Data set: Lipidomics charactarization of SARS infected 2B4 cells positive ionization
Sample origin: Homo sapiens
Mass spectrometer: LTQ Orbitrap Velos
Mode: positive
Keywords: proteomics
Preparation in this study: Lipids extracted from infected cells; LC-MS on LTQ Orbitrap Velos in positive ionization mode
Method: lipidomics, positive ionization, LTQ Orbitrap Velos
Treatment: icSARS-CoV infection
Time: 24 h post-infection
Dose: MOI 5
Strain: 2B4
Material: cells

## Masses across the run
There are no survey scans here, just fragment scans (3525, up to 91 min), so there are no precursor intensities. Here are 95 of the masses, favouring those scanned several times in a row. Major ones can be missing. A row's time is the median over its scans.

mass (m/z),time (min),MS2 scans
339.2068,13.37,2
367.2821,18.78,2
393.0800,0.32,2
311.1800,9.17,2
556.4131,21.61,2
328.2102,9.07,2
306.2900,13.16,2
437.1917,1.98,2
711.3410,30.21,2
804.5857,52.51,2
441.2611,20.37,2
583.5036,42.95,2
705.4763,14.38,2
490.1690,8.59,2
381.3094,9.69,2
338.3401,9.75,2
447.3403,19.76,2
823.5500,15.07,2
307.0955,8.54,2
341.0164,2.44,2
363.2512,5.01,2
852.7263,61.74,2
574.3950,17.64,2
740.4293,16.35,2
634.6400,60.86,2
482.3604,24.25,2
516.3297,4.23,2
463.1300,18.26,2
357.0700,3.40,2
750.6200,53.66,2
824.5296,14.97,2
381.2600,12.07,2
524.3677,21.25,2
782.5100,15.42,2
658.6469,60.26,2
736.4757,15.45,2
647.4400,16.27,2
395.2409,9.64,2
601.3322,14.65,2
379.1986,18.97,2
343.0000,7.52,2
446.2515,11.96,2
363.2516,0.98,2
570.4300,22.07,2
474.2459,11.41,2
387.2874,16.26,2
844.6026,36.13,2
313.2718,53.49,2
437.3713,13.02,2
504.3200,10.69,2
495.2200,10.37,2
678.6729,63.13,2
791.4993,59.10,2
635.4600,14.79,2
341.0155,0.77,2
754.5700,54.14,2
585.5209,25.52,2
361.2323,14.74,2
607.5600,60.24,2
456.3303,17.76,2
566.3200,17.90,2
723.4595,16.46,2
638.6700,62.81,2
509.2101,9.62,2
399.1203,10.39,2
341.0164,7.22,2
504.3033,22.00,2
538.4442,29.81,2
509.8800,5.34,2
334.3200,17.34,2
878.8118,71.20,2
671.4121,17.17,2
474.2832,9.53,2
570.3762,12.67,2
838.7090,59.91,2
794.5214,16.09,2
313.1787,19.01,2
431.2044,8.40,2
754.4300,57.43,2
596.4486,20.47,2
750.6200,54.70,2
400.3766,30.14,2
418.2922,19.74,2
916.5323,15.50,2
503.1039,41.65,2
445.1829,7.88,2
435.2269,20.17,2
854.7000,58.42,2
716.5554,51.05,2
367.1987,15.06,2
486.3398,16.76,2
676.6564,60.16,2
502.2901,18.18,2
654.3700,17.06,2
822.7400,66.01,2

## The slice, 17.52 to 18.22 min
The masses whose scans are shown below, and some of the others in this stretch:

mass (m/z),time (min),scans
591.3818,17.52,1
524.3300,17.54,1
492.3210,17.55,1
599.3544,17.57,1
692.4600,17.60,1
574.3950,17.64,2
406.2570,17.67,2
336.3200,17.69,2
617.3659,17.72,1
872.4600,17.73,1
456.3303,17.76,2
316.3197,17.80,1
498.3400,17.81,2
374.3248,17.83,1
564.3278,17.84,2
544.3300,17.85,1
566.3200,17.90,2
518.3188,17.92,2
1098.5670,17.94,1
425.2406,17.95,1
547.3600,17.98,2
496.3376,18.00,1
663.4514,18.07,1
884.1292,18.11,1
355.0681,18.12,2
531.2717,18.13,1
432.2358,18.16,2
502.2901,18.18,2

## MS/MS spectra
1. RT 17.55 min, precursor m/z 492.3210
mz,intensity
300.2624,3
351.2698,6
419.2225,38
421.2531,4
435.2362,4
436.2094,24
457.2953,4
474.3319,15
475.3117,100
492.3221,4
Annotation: Ion formula probably C28H47NO4P+. This scan alone may not settle the call. Some main peaks are unassigned, so the spectrum may be mixed.

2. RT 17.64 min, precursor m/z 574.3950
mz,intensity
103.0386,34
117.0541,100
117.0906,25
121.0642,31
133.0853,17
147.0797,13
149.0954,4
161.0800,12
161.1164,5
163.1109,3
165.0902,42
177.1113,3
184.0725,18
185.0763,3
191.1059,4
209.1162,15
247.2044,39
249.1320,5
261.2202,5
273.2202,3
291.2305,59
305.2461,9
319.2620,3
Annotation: C30H56NO9+; most likely C30H52O9 as [M+NH4]+. No structure assigned.
Chance of each structure for C30H52O9 [M+NH4]+:
- CCCCCCCCCc1ccc(OCCOCCOCCOCCOCCOCCOCC(=O)OC)cc1, p=0.43
- CCCCCCCCCc1ccc(OCCOCCOCCOCCOCCOCCOCCC(=O)O)cc1, p=0.14
- not listed, p=0.43

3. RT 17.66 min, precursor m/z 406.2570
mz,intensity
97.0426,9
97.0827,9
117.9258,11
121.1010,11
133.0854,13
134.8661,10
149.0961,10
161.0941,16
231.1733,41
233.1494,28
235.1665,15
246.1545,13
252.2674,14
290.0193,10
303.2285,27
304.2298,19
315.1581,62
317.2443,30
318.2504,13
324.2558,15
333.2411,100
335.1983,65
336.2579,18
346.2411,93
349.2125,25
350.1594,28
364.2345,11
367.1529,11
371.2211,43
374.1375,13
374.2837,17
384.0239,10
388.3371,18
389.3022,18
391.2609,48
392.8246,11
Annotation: Ion formula probably C23H36NO5+.

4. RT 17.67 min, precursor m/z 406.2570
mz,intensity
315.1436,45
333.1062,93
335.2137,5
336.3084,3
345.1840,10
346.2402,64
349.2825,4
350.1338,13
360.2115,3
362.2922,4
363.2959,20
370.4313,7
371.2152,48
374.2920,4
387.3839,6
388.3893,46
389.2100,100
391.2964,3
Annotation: Ion formula probably C23H36NO5+. This scan alone may not settle the call. Some main peaks are unassigned, so the spectrum may be mixed.

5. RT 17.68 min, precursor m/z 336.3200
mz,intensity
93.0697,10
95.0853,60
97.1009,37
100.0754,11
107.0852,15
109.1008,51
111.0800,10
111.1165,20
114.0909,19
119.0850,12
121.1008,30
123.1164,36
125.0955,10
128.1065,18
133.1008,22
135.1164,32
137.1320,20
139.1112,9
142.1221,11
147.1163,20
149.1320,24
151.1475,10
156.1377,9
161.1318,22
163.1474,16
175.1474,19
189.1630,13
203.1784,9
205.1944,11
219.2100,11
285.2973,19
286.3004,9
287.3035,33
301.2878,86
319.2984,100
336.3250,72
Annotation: Fragments with one fitting formula: 135.1164 C10H15+, 123.1164 C9H15+, 109.1008 C8H13+, 97.1009 C7H13+, 95.0853 C7H11+.

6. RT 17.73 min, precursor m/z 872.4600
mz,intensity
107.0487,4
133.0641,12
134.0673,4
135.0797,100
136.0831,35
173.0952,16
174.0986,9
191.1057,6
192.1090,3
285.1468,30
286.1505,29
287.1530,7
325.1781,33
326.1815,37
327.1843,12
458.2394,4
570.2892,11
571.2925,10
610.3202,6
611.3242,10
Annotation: Ion formula probably C54H64NO9+. The selected precursor is its M+2 isotope peak.

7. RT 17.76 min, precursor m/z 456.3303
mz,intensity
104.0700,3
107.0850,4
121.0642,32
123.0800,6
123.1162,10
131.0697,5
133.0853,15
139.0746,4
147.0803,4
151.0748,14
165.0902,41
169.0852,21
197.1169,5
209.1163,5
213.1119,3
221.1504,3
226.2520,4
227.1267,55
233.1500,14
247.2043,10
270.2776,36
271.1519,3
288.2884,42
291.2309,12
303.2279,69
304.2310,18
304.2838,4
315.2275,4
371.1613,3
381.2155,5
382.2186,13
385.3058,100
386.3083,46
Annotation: Ion formula probably C25H46NO6+. This spectrum alone may not be enough to confirm it.

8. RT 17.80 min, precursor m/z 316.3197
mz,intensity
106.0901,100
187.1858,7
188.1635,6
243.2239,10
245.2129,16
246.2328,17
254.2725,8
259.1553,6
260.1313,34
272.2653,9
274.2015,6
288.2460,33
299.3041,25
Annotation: Ion formula C19H42NO2+; adduct and structure open. This scan alone may not settle the call.

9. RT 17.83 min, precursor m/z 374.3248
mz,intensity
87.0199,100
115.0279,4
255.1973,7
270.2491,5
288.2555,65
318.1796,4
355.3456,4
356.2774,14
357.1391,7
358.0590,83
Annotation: Ion formula probably C21H44NO4+. This scan alone may not settle the call. Some main peaks are unassigned, so the spectrum may be mixed.

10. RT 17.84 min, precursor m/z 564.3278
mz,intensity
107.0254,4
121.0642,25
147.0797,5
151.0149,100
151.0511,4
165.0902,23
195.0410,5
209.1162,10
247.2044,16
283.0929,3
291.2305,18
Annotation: Candidate ion formulas, none certain: C27H51NO9P+ 0.44. Fragments with one fitting formula: 121.0642 C8H9O+.

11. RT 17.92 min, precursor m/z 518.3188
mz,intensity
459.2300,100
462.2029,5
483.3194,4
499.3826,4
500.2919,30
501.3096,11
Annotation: Ion formula C24H50NNaO7P+; adduct and structure open. This scan alone may not settle the call. Some main peaks are unassigned, so the spectrum may be mixed.

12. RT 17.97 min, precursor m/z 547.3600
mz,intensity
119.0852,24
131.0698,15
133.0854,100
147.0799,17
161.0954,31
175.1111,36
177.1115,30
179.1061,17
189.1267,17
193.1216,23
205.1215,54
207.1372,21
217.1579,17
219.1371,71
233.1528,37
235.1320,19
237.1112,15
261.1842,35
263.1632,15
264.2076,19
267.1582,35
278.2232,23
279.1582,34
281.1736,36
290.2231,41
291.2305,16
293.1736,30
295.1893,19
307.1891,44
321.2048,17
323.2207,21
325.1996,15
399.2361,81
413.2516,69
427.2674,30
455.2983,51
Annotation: Candidate ion formulas, none certain: C32H51O7+ 0.89. Fragments with one fitting formula: 133.0854 C6H13O3+, 131.0698 C6H11O3+, 119.0852 C9H11+.

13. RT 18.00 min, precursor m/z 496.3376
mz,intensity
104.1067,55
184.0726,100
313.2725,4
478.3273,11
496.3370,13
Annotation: Level 3: LPC 16:0 | C24H50NO7P | [M+H]+.

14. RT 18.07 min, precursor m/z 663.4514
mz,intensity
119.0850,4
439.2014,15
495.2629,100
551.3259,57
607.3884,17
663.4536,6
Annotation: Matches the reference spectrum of Tris(2,4-di-tert-butylphenyl)phosphate. Formula C42H63O4P, ion [M+H]+, structure CC(C)(C)c1ccc(OP(=O)(Oc2ccc(C(C)(C)C)cc2C(C)(C)C)Oc2ccc(C(C)(C)C)cc2C(C)(C)C)c(C(C)(C)C)c1.

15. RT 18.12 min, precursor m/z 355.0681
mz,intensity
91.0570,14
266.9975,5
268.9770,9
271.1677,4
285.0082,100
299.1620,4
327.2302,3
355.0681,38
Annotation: Reads as siloxane background ion.

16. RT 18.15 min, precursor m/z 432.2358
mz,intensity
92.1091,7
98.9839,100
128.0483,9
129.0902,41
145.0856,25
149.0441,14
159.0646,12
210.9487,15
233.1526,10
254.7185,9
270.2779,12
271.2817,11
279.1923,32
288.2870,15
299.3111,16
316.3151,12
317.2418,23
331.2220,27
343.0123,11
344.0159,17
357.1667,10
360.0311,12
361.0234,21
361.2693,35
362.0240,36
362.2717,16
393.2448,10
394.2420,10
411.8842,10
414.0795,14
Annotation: Ion formula probably C24H34NO6+. This scan alone may not settle the call.

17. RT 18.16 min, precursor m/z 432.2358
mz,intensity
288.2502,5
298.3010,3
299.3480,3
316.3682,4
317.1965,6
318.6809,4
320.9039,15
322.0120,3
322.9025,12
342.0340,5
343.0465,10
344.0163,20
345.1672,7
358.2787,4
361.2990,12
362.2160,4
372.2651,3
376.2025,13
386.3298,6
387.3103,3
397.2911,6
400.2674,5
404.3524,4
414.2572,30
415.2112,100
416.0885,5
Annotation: Ion formula probably C24H34NO6+.

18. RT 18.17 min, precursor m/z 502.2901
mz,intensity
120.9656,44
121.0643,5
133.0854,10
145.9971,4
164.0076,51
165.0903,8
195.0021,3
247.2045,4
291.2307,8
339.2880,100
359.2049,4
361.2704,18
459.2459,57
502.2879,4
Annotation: C23H46NNaO7P+; most likely C23H46NO7P as [M+Na]+. No structure assigned.

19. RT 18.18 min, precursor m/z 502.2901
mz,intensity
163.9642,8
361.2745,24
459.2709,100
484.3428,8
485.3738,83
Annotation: Ion formula probably C23H46NNaO7P+. This scan alone may not settle the call.

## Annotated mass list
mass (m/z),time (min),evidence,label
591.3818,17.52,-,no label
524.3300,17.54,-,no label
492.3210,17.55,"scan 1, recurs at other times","tentatively C28H47NO4P+ (the spectrum may be mixed) (perhaps background, or a peak's tail)"
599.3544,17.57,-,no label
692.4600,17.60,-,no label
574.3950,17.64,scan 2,probably C30H52O9 [M+NH4]+
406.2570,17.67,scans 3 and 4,tentatively C23H36NO5+
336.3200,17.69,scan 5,no label
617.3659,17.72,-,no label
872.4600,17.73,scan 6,perhaps an isotope peak of C54H64NO9+
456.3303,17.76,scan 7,"tentatively C25H46NO6+, in a PEG-type series, so probably a contaminant"
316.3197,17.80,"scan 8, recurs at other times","probably C19H42NO2+ (perhaps background, or a peak's tail)"
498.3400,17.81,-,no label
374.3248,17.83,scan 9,tentatively C21H44NO4+ (the spectrum may be mixed)
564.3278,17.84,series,"likely an ethoxylated polymer, in a series with steps of C2H4O"
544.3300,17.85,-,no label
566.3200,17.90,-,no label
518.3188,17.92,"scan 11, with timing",probably [M+Na]+ of the molecule that gives 496.3376 (LPC 16:0)
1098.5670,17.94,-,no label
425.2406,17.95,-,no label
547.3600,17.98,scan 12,no label
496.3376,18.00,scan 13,"LPC 16:0, C24H50NO7P [M+H]+"
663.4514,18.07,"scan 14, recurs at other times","putatively Tris(2,4-di-tert-butylphenyl)phosphate, C42H63O4P [M+H]+, usually a lab contaminant (perhaps background, or a peak's tail)"
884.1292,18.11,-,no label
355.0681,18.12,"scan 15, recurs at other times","probably a siloxane background ion (perhaps background, or a peak's tail)"
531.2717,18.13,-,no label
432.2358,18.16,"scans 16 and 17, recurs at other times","tentatively C24H34NO6+ (perhaps background, or a peak's tail)"
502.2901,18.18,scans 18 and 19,probably C23H46NO7P [M+Na]+

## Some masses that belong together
- At 18.00 min, 2 masses probably come from one molecule, LPC 16:0 (C24H50NO7P): 496.3376 [M+H]+ and 518.3188 [M+Na]+.